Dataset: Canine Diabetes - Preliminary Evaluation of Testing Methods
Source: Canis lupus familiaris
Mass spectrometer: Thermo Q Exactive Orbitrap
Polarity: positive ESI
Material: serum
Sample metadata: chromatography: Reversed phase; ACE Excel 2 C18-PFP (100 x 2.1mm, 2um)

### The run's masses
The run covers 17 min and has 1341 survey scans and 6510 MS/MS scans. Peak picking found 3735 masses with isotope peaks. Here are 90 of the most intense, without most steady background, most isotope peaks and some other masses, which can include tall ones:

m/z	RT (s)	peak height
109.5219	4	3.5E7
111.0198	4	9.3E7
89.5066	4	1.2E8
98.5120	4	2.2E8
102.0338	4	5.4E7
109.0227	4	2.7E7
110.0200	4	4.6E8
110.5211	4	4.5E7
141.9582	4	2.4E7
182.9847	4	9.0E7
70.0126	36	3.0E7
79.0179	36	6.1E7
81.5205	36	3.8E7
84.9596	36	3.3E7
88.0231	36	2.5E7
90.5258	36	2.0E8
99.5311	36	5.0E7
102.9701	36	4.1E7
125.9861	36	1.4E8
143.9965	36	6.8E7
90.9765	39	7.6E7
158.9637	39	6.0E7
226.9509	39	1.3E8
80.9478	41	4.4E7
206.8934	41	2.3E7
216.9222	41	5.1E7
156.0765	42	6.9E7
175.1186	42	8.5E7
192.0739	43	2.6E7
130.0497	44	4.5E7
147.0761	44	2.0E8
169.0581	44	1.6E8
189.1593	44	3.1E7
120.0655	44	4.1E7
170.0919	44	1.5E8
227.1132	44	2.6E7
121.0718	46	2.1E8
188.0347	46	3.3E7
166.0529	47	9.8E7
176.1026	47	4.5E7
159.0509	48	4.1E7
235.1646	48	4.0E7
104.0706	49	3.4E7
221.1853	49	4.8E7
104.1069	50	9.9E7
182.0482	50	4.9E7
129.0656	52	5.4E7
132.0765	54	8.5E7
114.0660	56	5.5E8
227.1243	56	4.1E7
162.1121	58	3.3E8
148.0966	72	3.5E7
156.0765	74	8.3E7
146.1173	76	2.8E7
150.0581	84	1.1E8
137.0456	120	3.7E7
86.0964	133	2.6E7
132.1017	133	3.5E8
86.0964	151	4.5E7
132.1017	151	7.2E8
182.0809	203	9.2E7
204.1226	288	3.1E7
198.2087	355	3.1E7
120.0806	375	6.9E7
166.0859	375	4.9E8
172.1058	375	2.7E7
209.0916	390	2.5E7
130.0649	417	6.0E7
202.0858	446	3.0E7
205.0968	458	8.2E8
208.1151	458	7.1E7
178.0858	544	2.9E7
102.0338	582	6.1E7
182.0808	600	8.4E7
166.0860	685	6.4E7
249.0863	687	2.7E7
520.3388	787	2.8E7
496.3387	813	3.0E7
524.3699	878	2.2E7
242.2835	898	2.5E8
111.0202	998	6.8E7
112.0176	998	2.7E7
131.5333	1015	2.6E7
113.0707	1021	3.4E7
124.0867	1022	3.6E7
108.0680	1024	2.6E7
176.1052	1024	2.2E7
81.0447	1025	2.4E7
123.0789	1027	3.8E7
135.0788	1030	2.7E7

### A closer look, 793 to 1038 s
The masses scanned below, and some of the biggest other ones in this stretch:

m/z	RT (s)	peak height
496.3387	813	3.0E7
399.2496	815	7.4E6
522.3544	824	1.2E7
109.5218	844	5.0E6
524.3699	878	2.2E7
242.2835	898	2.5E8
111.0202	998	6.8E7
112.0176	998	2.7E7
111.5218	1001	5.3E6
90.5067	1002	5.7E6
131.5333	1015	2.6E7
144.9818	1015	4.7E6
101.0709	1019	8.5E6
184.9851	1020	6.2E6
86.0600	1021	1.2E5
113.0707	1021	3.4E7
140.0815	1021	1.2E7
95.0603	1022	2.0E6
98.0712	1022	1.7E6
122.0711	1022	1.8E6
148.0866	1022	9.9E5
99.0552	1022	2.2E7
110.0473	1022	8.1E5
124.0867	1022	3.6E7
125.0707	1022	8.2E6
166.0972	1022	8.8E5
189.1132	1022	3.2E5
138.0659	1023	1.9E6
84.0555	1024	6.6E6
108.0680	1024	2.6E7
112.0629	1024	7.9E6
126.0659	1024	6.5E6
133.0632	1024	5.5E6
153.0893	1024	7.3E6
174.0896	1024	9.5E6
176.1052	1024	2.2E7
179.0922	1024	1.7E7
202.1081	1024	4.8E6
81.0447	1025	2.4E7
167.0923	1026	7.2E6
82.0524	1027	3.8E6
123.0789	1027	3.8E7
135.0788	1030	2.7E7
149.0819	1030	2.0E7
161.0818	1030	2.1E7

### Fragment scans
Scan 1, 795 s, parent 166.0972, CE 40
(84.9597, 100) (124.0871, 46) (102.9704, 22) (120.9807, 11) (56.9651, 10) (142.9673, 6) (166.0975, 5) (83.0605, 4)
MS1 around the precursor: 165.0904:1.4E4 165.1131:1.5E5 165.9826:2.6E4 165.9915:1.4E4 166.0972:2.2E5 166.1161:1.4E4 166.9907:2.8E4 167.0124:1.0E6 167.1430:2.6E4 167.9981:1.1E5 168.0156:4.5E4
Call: Tentative composition C8H12N3O+. The call may need more than this one scan. Much of the strong signal is not assigned to this ion.

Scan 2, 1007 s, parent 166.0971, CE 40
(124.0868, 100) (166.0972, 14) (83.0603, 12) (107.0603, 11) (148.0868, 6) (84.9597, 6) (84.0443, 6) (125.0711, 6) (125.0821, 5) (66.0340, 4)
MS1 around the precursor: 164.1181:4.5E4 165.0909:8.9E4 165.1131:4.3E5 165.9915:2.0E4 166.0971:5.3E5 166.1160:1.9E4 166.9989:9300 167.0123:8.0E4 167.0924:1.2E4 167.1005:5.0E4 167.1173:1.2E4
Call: C8H12N3O+; most likely C8H11N3O as [M+H]+. No structure assigned. Estimated probability 0.90.
Peak assignments:
166.0972 precursor
148.0868 C8H10N3+ loss of H2O
125.0711 C6H9N2O+ loss of C2H3N
124.0868 C6H10N3+ loss of C2H2O
107.0603 C6H7N2+ loss of C2H5NO
84.0443 C4H6NO+ loss of C4H6N2
83.0603 C4H7N2+ loss of C4H5NO
66.0340 C4H4N+

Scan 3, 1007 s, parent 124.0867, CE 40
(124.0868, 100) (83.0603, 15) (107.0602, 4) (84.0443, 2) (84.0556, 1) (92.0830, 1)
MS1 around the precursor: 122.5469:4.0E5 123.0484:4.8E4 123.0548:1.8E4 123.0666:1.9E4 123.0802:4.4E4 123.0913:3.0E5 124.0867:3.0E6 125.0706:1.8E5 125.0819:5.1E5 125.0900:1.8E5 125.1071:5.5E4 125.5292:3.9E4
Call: Ion formula C6H10N3+; adduct and structure open. Estimated probability 1.00.
Peak assignments:
124.0868 precursor
107.0602 C6H7N2+ loss of NH3
84.0556 C3H6N3+ loss of C3H4
83.0603 C4H7N2+ loss of C2H3N

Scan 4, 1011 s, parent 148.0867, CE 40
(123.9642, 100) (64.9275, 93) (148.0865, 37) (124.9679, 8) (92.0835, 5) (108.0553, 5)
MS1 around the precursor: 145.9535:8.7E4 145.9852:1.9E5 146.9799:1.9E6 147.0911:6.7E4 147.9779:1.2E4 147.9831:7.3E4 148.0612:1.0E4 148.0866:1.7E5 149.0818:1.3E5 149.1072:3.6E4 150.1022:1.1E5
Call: Tentative composition C8H10N3+. This ion alone may not settle the call. Much of the strong signal is not assigned to this ion.

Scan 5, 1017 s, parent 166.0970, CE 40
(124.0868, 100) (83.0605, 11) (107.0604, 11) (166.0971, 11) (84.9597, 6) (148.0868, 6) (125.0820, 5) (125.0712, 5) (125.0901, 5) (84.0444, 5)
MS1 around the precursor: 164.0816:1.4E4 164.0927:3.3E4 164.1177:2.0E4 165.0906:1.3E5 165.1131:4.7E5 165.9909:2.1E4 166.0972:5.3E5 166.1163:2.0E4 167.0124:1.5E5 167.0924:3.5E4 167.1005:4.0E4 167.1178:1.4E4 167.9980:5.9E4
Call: C8H12N3O+; most likely C8H11N3O as [M+H]+. No structure assigned. Estimated probability 0.98.
Peak assignments:
166.0971 precursor
148.0868 C8H10N3+ loss of H2O
125.0712 C6H9N2O+ loss of C2H3N
124.0868 C6H10N3+ loss of C2H2O
107.0604 C6H7N2+ loss of C2H5NO
84.0444 C4H6NO+ loss of C4H6N2
83.0605 C4H7N2+ loss of C4H5NO

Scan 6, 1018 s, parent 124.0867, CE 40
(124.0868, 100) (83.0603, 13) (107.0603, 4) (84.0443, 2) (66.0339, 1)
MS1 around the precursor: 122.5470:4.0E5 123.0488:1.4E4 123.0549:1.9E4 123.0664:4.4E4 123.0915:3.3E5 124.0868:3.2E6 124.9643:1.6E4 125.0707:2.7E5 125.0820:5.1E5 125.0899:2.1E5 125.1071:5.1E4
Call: Ion formula C6H10N3+; adduct and structure open. Estimated probability 1.00.
Peak assignments:
124.0868 precursor
107.0603 C6H7N2+ loss of NH3
83.0603 C4H7N2+ loss of C2H3N
66.0339 C4H4N+ loss of C2H6N2

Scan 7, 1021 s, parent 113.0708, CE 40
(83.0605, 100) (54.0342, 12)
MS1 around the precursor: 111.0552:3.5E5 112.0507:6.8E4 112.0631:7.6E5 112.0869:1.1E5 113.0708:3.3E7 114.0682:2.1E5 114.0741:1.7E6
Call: Ion formula C5H9N2O+; adduct and structure open. Estimated probability 1.00.
Ranked candidates for C5H8N2O [M+H]+:
2H-pyrimidin-1-ylmethanol, OCN1C=CC=NC1: 0.24
N#CCCN1COC1 (in silico): 0.03
other: 0.73
Peak assignments:
83.0605 C4H7N2+ loss of CH2O
54.0342 C3H4N+ loss of C2H5NO

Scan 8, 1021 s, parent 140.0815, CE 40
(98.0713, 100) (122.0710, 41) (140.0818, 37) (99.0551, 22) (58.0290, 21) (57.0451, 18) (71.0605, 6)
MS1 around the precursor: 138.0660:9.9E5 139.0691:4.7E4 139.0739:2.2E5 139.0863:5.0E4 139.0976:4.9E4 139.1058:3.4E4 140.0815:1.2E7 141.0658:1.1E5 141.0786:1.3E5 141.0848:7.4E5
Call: C6H10N3O+; most likely C6H9N3O as [M+H]+. No structure assigned. Estimated probability 0.99. Likely class: Organonitrogen compounds.
Ranked candidates for C6H9N3O [M+H]+:
N-(1-methylpyrazol-4-yl)acetamide, CC(=O)Nc1cnn(C)c1: 0.07
N-(2-methyl-1H-imidazol-5-yl)acetamide, CC(=O)Nc1cnc(C)[nH]1: 0.06
other: 0.87
Peak assignments:
140.0818 precursor
122.0710 C6H8N3+ loss of H2O
99.0551 C4H7N2O+ loss of C2H3N
98.0713 C4H8N3+ loss of C2H2O
71.0605 C3H7N2+ loss of C3H3NO
58.0290 C2H4NO+ loss of C4H6N2
57.0451 C2H5N2+ loss of C4H5NO

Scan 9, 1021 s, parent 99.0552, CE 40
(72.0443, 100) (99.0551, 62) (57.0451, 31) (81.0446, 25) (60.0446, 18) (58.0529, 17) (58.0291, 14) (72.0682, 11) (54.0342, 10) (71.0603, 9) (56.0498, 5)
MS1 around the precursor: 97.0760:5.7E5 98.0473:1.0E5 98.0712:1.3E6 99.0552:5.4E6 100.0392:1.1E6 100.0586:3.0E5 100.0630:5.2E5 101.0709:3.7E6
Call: Appears at about the same time as scan 8, which has this ion among its fragments, so it may be a piece broken off in the ion source. From this scan alone: Ion formula C4H7N2O+; adduct and structure open. Estimated probability 0.99.
Peak assignments:
99.0551 precursor
81.0446 C4H5N2+ loss of H2O
72.0443 C3H6NO+ loss of HCN
71.0603 C3H7N2+ loss of CO
60.0446 C2H6NO+ loss of C2HN
58.0291 C2H4NO+ loss of C2H3N
57.0451 C2H5N2+ loss of C2H2O
56.0498 C3H6N+ loss of HNCO
54.0342 C3H4N+ loss of CH3NO

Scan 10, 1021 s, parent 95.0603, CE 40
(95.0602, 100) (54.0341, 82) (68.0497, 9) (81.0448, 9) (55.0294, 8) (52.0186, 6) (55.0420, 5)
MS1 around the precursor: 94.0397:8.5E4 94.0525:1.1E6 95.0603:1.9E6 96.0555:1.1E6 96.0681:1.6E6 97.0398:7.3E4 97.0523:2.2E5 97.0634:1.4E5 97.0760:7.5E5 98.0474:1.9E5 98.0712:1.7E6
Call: Ion formula C5H7N2+; adduct and structure open. Estimated probability 0.92.
Peak assignments:
95.0602 precursor
81.0448 C4H5N2+ loss of CH2
68.0497 C4H6N+ loss of HCN
55.0294 C2H3N2+ loss of C3H4
54.0341 C3H4N+ loss of C2H3N
52.0186 C3H2N+ loss of C2H5N

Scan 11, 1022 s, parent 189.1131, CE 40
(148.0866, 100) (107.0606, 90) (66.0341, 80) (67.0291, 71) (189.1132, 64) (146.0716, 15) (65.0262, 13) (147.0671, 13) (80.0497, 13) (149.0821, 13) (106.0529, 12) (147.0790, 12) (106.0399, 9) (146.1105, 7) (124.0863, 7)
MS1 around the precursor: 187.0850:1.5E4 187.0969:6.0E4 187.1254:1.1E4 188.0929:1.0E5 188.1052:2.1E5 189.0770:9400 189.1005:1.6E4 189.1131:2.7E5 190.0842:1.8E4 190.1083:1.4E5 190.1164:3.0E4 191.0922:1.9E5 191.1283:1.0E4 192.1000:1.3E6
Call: Ion formula C10H13N4+; adduct and structure open. Estimated probability 0.97.
Peak assignments:
189.1132 precursor
149.0821 C7H9N4+ loss of C3H4
148.0866 C8H10N3+ loss of C2H3N
147.0790 C8H9N3+•
147.0671 C7H7N4+ loss of C3H6
146.0716 C8H8N3+ loss of C2H5N
124.0863 C6H10N3+ loss of C4H3N
107.0606 C6H7N2+ loss of C4H6N2
106.0529 C6H6N2+•
106.0399 C5H4N3+ loss of C5H9N
80.0497 C5H6N+
67.0291 C3H3N2+
66.0341 C4H4N+
65.0262 C4H3N+•

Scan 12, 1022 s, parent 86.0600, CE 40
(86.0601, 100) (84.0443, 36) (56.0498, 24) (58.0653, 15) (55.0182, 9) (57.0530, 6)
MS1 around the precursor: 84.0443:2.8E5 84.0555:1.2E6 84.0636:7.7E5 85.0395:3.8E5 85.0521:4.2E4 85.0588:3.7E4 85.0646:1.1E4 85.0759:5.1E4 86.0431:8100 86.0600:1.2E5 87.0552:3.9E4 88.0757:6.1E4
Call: Tentative composition C4H8NO+. Estimated probability 0.68.
Peak assignments:
86.0601 precursor
58.0653 C3H8N+ loss of CO
56.0498 C3H6N+ loss of CH2O
55.0182 C3H3O+ loss of CH5N

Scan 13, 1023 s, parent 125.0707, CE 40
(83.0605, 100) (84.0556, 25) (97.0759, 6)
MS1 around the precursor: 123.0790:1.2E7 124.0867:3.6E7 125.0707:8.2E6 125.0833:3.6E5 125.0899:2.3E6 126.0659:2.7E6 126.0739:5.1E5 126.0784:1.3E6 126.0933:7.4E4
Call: Ion formula C6H9N2O+; adduct and structure open. Estimated probability 1.00.
Peak assignments:
97.0759 C5H9N2+ loss of CO
83.0605 C4H7N2+ loss of C2H2O

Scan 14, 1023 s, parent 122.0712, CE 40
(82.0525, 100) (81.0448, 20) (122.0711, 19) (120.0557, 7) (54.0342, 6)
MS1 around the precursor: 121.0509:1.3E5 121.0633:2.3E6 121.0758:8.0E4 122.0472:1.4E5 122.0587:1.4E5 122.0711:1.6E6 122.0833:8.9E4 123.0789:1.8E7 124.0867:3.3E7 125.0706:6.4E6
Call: Elutes with scan 8, and together they fit one molecule, C6H9N3O, as [M+H]+ there and [M+H-H2O]+ here. That would make the ion C6H8N3+.
Peak assignments:
122.0711 precursor
81.0448 C4H5N2+ loss of C2H3N
54.0342 C3H4N+ loss of C3H4N2

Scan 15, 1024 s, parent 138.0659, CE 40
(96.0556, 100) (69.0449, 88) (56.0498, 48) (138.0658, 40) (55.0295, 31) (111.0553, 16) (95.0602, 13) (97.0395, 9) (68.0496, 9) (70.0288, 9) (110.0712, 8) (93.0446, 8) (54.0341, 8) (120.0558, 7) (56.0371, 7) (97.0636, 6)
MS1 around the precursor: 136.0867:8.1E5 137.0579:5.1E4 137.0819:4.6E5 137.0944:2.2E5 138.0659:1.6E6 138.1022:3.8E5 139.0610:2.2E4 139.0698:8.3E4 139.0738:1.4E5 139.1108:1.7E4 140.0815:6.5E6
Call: Ion formula C6H8N3O+; adduct and structure open. Estimated probability 1.00.
Peak assignments:
138.0658 precursor
120.0558 C6H6N3+ loss of H2O
111.0553 C5H7N2O+ loss of HCN
110.0712 C5H8N3+ loss of CO
97.0395 C4H5N2O+ loss of C2H3N
96.0556 C4H6N3+ loss of C2H2O
95.0602 C5H7N2+ loss of HNCO
93.0446 C5H5N2+ loss of CH3NO
70.0288 C3H4NO+ loss of C3H4N2
69.0449 C3H5N2+ loss of C3H3NO
68.0496 C4H6N+ loss of C2H2N2O
56.0498 C3H6N+ loss of C3H2N2O
55.0295 C2H3N2+ loss of C4H5NO
54.0341 C3H4N+ loss of C3H4N2O

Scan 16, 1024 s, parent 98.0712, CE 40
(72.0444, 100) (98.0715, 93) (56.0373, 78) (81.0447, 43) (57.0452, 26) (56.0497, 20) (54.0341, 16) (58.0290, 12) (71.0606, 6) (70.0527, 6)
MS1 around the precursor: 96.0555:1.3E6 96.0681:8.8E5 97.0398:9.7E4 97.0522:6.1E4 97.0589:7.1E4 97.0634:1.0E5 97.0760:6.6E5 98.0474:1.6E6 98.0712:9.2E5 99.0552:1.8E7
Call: Comes out with scan 8, which has this ion among its fragments, so it may be a piece broken off in the ion source. Going by this scan only: C4H8N3+; most likely C4H7N3 as [M+H]+. No structure assigned. Estimated probability 0.86. The spectrum may be mixed.
Peak assignments:
98.0715 precursor
81.0447 C4H5N2+ loss of NH3
71.0606 C3H7N2+ loss of HCN
57.0452 C2H5N2+ loss of C2H3N
56.0497 C3H6N+ loss of CH2N2
54.0341 C3H4N+ loss of CH4N2

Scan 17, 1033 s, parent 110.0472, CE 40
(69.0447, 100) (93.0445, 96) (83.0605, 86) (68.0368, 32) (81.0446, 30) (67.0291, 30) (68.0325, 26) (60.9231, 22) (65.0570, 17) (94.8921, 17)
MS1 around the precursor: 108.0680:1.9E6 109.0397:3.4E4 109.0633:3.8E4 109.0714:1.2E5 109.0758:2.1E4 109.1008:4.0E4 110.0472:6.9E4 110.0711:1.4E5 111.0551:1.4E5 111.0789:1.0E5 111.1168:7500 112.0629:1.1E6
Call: Neutral losses: C2H2O to 68.0368. The spectrum may be mixed.

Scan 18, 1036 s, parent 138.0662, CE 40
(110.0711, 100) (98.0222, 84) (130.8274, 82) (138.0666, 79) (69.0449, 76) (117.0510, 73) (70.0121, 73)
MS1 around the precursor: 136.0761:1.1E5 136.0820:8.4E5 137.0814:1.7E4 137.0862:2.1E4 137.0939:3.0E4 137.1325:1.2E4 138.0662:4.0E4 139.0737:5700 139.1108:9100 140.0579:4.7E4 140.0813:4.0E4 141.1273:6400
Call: Ion formula C6H8N3O+; adduct and structure open. A better scan would help confirm this. Much of the strong signal is not assigned to this ion.

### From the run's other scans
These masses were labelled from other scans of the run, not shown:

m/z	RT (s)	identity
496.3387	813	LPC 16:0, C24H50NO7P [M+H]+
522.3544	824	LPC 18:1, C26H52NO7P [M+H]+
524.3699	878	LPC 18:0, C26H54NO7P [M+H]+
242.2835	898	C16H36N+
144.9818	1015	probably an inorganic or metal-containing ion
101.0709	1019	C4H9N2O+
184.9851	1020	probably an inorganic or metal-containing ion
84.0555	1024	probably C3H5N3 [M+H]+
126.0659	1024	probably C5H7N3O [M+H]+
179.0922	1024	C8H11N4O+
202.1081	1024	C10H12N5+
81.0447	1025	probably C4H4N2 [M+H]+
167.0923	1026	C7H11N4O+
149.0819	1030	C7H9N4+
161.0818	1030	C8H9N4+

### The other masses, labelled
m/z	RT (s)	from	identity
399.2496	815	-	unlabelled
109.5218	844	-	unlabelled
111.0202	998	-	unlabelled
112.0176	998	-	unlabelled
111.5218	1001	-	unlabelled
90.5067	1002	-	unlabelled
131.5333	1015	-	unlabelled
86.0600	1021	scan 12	tentatively C4H8NO+
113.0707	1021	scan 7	C5H9N2O+
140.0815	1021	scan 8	probably C6H9N3O [M+H]+
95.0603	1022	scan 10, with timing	C5H7N2+, probably an in-source fragment of the molecule that gives 138.0659 (C6H8N3O+)
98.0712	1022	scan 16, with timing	C4H8N3+, probably an in-source fragment of the molecule that gives 140.0815 (C6H9N3O)
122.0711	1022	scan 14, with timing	probably [M+H-H2O]+ of the molecule that gives 140.0815 (C6H9N3O)
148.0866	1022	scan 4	tentatively C8H10N3+ (the spectrum may be mixed)
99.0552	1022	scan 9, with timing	C4H7N2O+, probably an in-source fragment of the molecule that gives 140.0815 (C6H9N3O)
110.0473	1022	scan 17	unlabelled
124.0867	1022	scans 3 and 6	C6H10N3+
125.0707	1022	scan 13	C6H9N2O+
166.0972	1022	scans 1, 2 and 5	probably C8H11N3O [M+H]+
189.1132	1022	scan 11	C10H13N4+
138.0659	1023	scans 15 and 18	C6H8N3O+
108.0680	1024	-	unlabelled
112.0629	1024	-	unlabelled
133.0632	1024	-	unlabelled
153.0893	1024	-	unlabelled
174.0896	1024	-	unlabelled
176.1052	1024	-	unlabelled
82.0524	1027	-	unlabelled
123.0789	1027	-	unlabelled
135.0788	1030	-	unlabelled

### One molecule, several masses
- At 1021 s, 4 masses probably come from one molecule, C6H9N3O: 140.0815 [M+H]+, 122.0711 [M+H-H2O]+, 98.0712 fragment and 99.0552 fragment.